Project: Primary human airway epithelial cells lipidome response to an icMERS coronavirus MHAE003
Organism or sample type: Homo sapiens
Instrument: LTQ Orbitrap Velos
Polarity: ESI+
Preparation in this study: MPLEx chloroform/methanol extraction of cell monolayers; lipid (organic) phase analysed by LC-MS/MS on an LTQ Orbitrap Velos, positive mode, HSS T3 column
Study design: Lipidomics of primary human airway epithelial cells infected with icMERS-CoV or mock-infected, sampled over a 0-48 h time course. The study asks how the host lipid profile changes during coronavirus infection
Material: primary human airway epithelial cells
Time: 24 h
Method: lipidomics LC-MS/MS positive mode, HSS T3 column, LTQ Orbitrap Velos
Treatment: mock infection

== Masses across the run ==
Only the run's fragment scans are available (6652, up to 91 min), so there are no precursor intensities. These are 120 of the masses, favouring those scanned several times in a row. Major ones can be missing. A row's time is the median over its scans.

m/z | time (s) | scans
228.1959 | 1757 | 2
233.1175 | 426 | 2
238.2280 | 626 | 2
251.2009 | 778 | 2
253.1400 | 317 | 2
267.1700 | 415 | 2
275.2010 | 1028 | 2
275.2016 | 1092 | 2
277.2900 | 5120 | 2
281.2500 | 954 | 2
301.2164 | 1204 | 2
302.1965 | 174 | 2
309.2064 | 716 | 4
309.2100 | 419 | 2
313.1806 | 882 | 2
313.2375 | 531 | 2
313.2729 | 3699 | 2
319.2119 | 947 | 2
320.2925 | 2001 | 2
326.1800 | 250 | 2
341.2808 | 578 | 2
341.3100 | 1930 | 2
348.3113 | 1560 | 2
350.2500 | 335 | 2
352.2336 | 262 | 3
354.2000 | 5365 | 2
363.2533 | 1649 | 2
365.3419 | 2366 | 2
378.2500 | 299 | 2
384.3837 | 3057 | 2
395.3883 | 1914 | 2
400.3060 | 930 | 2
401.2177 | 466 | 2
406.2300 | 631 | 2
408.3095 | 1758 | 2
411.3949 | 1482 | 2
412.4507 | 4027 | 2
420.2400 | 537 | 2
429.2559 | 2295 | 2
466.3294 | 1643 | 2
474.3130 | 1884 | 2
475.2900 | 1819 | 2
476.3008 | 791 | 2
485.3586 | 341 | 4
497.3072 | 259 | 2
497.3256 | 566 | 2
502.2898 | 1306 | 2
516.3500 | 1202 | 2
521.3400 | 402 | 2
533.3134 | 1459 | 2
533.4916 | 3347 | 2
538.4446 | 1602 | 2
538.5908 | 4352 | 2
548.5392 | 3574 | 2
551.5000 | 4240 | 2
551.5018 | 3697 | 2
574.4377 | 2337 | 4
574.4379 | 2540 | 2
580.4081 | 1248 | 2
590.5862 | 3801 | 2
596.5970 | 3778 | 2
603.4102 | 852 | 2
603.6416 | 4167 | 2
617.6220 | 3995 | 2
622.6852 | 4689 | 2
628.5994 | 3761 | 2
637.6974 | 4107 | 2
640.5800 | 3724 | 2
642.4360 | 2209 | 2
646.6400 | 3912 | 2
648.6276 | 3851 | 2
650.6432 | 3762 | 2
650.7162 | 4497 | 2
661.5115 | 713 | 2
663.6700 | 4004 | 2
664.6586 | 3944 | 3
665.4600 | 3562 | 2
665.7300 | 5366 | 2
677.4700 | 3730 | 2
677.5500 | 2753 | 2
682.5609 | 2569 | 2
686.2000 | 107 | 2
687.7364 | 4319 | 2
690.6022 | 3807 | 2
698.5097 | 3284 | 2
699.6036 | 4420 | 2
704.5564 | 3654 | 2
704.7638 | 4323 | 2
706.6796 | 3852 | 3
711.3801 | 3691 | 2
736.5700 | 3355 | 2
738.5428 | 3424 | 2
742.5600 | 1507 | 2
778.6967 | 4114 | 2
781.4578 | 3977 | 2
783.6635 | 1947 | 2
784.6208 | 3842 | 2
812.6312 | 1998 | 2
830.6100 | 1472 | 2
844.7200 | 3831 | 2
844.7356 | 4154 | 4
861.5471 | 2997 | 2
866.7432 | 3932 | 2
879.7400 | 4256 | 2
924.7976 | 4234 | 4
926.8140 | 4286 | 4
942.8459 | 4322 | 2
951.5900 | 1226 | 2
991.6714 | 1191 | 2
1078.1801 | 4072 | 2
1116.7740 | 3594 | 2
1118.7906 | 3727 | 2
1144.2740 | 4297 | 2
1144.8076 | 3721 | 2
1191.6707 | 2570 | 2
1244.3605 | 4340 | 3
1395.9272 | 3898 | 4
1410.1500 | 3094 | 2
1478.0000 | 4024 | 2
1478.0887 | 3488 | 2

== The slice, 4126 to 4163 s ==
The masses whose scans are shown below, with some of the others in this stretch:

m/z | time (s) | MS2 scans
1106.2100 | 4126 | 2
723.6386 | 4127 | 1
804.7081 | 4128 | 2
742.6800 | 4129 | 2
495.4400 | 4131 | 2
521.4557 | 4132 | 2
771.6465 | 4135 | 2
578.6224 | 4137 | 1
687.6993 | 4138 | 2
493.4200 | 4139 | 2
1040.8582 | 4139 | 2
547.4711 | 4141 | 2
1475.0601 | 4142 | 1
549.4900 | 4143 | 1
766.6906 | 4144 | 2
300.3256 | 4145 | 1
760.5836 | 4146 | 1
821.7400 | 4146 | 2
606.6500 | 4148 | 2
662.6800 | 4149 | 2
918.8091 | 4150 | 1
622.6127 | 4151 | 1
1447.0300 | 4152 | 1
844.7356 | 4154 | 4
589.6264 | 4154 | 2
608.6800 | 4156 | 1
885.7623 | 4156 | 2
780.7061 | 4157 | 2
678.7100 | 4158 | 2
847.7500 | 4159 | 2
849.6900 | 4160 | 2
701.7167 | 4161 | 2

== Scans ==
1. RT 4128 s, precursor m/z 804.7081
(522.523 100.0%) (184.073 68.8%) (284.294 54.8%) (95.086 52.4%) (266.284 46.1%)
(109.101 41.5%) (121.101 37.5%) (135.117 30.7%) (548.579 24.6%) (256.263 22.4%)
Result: Small ions: 135.117 C10H15+, 121.101 C9H13+, 109.101 C8H13+, 95.086 C7H11+.

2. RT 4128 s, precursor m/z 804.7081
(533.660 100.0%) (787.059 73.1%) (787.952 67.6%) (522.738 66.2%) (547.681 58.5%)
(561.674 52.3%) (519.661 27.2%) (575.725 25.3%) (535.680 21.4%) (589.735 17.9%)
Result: Ion formula C50H94NO6+; adduct and structure open. A better scan would help confirm this.

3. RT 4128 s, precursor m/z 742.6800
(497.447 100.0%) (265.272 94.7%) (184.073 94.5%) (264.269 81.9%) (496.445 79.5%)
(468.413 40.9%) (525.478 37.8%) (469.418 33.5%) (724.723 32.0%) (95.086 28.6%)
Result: Small ions: 95.086 C7H11+.

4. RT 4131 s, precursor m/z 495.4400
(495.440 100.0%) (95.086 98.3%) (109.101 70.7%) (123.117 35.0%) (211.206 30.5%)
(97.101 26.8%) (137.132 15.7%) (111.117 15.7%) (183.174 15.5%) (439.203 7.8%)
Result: Best ion formula, uncertain: C31H59O4+.
Assigned peaks: 95.086 C7H11+; 97.101 C7H13+; 109.101 C8H13+; 111.117 C8H15+; 123.117 C9H15+; 137.132 C10H17+; 183.174 C12H23O+; 211.206 C14H27O+; 495.440 C31H59O4+ (precursor)

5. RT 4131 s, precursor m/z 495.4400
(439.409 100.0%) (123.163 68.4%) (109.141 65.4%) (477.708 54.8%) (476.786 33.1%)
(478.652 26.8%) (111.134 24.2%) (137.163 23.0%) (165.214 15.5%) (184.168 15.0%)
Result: Ion formula C31H59O4+; adduct and structure open. A better scan would help confirm this.

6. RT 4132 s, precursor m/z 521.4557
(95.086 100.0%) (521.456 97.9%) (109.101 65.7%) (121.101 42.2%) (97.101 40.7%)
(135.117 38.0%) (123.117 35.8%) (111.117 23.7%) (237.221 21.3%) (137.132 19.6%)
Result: Ion formula C33H61O4+; adduct and structure open. Confidence 1.00. Likely class: Glycerolipids.
Assigned peaks: 95.086 C7H11+; 97.101 C7H13+; 109.101 C8H13+; 111.117 C8H15+; 121.101 C9H13+; 123.117 C9H15+; 135.117 C10H15+; 137.132 C10H17+; 237.221 C16H29O+; 521.456 C33H61O4+ (precursor)

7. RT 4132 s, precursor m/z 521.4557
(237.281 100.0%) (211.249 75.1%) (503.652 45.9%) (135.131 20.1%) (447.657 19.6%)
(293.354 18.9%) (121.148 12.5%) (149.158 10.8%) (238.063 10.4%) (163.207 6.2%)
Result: Ion formula C33H61O4+; adduct and structure open. A better scan would help confirm this.

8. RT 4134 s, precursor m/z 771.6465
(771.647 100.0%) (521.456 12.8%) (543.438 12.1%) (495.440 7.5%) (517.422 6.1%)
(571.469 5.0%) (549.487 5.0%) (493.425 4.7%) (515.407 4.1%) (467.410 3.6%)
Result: Best ion formula, uncertain: C47H88NaO6+.
Assigned peaks: 515.407 C31H56NaO4+; 543.438 C33H60NaO4+; 571.469 C35H64NaO4+; 771.647 C47H88NaO6+ (precursor)

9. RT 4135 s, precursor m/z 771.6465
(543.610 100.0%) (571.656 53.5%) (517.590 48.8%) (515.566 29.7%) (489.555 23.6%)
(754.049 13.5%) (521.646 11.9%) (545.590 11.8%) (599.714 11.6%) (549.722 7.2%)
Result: Ion formula C47H88NaO6+; adduct and structure open. A better scan would help confirm this.

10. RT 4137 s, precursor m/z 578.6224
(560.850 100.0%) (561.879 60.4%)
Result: Best ion formula, uncertain: C39H80NO+. A better scan would help confirm this.

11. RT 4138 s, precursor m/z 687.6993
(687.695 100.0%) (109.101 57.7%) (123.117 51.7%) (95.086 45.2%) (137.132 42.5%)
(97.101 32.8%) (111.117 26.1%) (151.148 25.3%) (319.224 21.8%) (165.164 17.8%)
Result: Ranked ion formulas (unconfirmed): C47H91O2+ 0.73. If C47H91O2+: peaks explained: 165.164 C12H21+, 151.148 C11H19+, 137.132 C10H17+, 123.117 C9H15+, 111.117 C8H15+, 109.101 C8H13+, 97.101 C7H13+, 95.086 C7H11+.

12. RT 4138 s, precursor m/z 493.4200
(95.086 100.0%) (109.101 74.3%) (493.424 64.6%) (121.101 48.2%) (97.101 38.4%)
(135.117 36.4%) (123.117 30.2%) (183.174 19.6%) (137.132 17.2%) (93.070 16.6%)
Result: Small ions: 137.132 C10H17+, 135.117 C10H15+, 123.117 C9H15+, 121.101 C9H13+, 109.101 C8H13+, 97.101 C7H13+, 95.086 C7H11+, 93.070 C7H9+.

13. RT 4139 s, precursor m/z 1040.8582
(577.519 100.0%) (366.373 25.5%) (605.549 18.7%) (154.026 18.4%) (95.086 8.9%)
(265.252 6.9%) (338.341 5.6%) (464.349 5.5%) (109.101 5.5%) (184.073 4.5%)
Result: Best ion formula, uncertain: C68H114NO6+. A better scan would help confirm this. Confidence 0.58.
Assigned peaks: 95.086 C7H11+; 109.101 C8H13+; 154.026 C7H6O4+•; 265.252 C18H33O+; 338.341 C22H44NO+; 366.373 C24H48NO+; 577.519 C37H69O4+; 605.549 C39H73O4+

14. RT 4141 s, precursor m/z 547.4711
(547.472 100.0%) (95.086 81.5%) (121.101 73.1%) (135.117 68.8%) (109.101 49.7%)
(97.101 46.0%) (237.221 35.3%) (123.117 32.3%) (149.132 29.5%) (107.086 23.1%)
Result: Ion formula C35H63O4+; adduct and structure open. Confidence 0.97. Likely class: Glycerolipids.
Assigned peaks: 95.086 C7H11+; 97.101 C7H13+; 107.086 C8H11+; 109.101 C8H13+; 121.101 C9H13+; 123.117 C9H15+; 135.117 C10H15+; 149.132 C11H17+; 237.221 C16H29O+; 547.472 C35H63O4+ (precursor)

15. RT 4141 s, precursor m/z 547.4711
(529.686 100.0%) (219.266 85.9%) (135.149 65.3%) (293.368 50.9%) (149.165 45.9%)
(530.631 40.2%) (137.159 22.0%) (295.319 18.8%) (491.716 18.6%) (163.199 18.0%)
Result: Ion formula C35H63O4+; adduct and structure open. A better scan would help confirm this.

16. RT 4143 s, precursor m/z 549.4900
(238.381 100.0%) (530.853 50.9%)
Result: Best ion formula, uncertain: C35H65O4+. A better scan would help confirm this.

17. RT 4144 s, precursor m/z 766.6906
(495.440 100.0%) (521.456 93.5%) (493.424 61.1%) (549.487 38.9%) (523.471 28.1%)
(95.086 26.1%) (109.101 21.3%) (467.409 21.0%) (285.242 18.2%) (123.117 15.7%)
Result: triacylglycerol; TG 44:1; C47H88O6; [M+NH4]+.
Assigned peaks: 95.086 C7H11+; 109.101 C8H13+; 123.117 C9H15+; 285.242 C17H33O3+; 467.409 C29H55O4+; 493.424 C31H57O4+; 495.440 C31H59O4+; 521.456 C33H61O4+; 523.471 C33H63O4+; 549.487 C35H65O4+

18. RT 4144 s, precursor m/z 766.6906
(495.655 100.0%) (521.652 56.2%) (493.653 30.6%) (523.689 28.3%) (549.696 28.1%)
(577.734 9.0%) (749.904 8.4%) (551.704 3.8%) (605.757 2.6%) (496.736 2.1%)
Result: Ion formula C47H92NO6+; adduct and structure open. A better scan would help confirm this.

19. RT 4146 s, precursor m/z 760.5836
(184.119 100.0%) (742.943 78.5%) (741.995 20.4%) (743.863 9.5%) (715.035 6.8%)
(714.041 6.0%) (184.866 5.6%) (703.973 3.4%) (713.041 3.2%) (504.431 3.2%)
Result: Ion formula C42H83NO8P+; adduct and structure open. A better scan would help confirm this. Much of the strong signal is not assigned to this ion.

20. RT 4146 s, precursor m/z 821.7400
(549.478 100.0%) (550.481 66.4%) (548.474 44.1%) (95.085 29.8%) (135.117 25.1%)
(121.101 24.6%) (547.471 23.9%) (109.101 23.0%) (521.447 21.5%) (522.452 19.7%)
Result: Small ions: 135.117 C10H15+, 121.101 C9H13+, 109.101 C8H13+, 95.085 C7H11+.

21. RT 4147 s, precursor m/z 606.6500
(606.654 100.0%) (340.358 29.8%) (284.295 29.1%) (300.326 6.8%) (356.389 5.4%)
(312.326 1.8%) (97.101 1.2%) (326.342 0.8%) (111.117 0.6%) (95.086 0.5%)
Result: Best ion formula, uncertain: C41H84NO+. Confidence 0.67.
Ranked candidates for C41H83NO [M+H]+: CCCCCCCCCCCCCCCCCCCCCC(=O)NCCCCCCCCCCCCCCCCCCC (in silico) 0.07; CCCCCCCCCCCCCCCCCCCCCCCNC(=O)CCCCCCCCCCCCCCCCC (in silico) 0.05; none of these 0.88
Assigned peaks: 97.101 C7H13+; 284.295 C18H38NO+; 300.326 C19H42NO+; 312.326 C20H42NO+; 340.358 C22H46NO+; 356.389 C23H50NO+; 606.654 C41H84NO+ (precursor)

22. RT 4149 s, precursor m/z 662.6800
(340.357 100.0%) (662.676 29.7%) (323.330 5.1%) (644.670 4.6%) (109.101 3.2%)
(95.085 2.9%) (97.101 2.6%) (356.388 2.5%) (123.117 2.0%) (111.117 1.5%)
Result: Ion formula C44H88NO2+; adduct and structure open. Confidence 0.98.
Assigned peaks: 323.330 C22H43O+; 340.357 C22H46NO+; 644.670 C44H86NO+ (loss of H2O); 662.676 C44H88NO2+ (precursor)

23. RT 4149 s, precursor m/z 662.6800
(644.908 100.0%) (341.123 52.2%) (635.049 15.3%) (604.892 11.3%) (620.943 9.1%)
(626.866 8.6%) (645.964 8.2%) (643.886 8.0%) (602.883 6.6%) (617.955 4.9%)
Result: Ion formula C44H88NO2+; adduct and structure open. A better scan would help confirm this.

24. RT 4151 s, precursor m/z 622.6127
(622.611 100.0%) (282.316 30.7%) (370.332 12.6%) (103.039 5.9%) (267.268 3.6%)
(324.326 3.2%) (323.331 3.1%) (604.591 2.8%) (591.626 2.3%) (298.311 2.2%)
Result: Best ion formula, uncertain: C40H80NO3+. A better scan would help confirm this. Confidence 0.69.
Assigned peaks: 103.039 C4H7O3+; 267.268 C18H35O+; 282.316 C19H40N+; 298.311 C19H40NO+; 323.331 C22H43O+; 324.326 C21H42NO+; 370.332 C22H44NO3+; 622.611 C40H80NO3+ (precursor)

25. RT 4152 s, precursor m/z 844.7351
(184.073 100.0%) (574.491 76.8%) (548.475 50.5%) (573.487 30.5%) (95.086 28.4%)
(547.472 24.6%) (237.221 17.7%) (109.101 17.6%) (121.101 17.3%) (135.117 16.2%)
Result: Level 3: TG 50:4 | C53H94O6 | [M+NH4]+.
Assigned peaks: 95.086 C7H11+; 109.101 C8H13+; 121.101 C9H13+; 135.117 C10H15+; 237.221 C16H29O+; 547.472 C35H63O4+; 573.487 C37H65O4+

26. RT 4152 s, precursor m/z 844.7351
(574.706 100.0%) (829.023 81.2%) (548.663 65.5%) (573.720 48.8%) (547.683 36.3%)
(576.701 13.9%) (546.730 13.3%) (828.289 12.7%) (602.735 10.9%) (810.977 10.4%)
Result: Best ion formula, uncertain: C53H98NO6+. A better scan would help confirm this.

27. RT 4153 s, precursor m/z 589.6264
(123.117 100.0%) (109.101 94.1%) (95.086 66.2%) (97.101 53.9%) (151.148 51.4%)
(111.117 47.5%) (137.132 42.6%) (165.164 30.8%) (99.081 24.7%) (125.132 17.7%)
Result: Best ion formula, uncertain: C41H81O+. Confidence 0.52.
Assigned peaks: 95.086 C7H11+; 97.101 C7H13+; 99.081 C6H11O+; 109.101 C8H13+; 111.117 C8H15+; 123.117 C9H15+; 125.132 C9H17+; 137.132 C10H17+; 151.148 C11H19+; 165.164 C12H21+

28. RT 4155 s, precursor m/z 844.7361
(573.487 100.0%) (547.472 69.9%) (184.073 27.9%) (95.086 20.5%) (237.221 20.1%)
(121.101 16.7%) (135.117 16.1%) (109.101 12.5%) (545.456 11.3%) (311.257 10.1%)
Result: triacylglycerol; TG 50:4; C53H94O6; [M+NH4]+.
Assigned peaks: 95.086 C7H11+; 109.101 C8H13+; 121.101 C9H13+; 135.117 C10H15+; 237.221 C16H29O+; 311.257 C19H35O3+; 545.456 C35H61O4+; 547.472 C35H63O4+; 573.487 C37H65O4+

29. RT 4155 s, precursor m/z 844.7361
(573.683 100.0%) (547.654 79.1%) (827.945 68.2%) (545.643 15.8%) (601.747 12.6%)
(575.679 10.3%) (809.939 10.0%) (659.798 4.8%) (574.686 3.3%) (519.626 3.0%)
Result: Ion formula C53H98NO6+; adduct and structure open. A better scan would help confirm this. Much of the strong signal is not assigned to this ion.

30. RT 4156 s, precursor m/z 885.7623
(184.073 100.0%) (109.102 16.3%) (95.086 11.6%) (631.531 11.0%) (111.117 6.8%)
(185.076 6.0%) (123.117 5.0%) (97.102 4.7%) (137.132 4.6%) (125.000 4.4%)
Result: Small ions: 111.117 C8H15+, 109.102 C8H13+, 95.086 C7H11+.

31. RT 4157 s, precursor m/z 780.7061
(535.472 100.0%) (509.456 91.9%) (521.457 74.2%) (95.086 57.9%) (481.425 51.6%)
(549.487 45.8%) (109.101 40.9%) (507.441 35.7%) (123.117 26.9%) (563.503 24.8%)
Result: triacylglycerol; TG 45:1; C48H90O6; [M+NH4]+. Sum composition; the individual chains are not resolved.
Assigned peaks: 95.086 C7H11+; 109.101 C8H13+; 123.117 C9H15+; 481.425 C30H57O4+; 507.441 C32H59O4+; 509.456 C32H61O4+; 521.457 C33H61O4+; 535.472 C34H63O4+; 549.487 C35H65O4+; 563.503 C36H67O4+

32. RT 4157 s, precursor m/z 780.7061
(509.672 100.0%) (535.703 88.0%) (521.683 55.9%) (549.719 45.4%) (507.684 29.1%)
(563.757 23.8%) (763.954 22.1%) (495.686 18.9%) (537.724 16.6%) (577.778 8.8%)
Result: Ion formula C48H94NO6+; adduct and structure open. A better scan would help confirm this.

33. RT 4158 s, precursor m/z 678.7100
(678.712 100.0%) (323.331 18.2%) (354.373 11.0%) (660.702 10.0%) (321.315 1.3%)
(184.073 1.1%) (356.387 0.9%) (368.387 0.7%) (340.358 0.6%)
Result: Best ion formula, uncertain: C45H92NO2+. Confidence 0.79.
Assigned peaks: 321.315 C22H41O+; 323.331 C22H43O+; 354.373 C23H48NO+; 356.387 C23H50NO+; 660.702 C45H90NO+ (loss of H2O); 678.712 C45H92NO2+ (precursor)

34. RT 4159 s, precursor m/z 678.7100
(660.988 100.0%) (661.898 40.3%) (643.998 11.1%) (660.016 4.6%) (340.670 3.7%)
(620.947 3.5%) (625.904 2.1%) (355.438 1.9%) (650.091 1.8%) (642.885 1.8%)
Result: Best ion formula, uncertain: C45H92NO2+. A better scan would help confirm this.

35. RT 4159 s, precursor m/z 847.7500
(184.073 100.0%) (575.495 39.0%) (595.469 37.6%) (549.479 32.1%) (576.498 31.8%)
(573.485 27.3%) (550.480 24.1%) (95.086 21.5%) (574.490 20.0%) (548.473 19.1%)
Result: Small ions: 95.086 C7H11+.

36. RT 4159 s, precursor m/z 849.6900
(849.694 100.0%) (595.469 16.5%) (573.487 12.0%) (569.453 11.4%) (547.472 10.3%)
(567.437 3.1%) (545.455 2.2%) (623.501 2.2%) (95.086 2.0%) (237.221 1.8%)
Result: Best ion formula, uncertain: C53H94NaO6+.
Assigned peaks: 95.086 C7H11+; 237.221 C16H29O+; 849.694 C53H94NaO6+ (precursor)

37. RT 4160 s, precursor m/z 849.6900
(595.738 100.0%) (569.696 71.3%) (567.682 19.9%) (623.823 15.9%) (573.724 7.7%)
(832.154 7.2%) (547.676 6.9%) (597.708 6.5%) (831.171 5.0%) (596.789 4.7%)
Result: Best ion formula, uncertain: C53H94NaO6+. A better scan would help confirm this.

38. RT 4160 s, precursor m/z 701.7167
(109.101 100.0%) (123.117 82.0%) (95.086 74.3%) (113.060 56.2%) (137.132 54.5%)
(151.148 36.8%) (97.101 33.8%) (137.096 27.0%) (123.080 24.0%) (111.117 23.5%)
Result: Ranked ion formulas (unconfirmed): C48H93O2+ 0.75. If C48H93O2+: assigned ions: 151.148 C11H19+, 137.132 C10H17+, 137.096 C9H13O+, 123.117 C9H15+, 123.080 C8H11O+, 113.060 C6H9O2+, 111.117 C8H15+, 109.101 C8H13+, 97.101 C7H13+, 95.086 C7H11+.

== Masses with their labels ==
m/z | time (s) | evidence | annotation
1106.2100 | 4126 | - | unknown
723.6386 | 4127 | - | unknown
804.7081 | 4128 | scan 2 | probably C50H94NO6+
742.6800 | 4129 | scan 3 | unknown
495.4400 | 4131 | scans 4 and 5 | tentatively C31H59O4+
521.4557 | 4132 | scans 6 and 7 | C33H61O4+
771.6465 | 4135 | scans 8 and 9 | tentatively C47H88NaO6+
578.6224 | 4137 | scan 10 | tentatively C39H80NO+
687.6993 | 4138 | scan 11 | unknown
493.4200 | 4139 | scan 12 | unknown
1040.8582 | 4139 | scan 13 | tentatively C68H114NO6+
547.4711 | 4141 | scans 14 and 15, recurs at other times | C35H63O4+ (perhaps background, or a peak's tail)
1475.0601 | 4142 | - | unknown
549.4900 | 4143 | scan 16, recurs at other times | tentatively C35H65O4+ (perhaps background, or a peak's tail)
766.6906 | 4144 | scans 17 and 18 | TG 44:1, C47H88O6 [M+NH4]+
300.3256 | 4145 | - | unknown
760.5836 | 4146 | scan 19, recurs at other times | probably C42H83NO8P+ (the spectrum may be mixed) (perhaps background, or a peak's tail)
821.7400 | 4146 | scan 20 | unknown
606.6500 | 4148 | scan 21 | tentatively C41H84NO+
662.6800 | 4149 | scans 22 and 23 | C44H88NO2+
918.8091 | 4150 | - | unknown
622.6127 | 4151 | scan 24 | tentatively C40H80NO3+
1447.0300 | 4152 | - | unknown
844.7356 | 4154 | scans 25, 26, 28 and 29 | TG 50:4, C53H94O6 [M+NH4]+
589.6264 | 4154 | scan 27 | tentatively C41H81O+
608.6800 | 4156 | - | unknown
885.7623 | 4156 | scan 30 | unknown
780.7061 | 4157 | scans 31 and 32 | TG 45:1, C48H90O6 [M+NH4]+
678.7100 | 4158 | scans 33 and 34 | tentatively C45H92NO2+
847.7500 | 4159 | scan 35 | unknown
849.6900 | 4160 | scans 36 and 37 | tentatively C53H94NaO6+
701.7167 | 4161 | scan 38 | unknown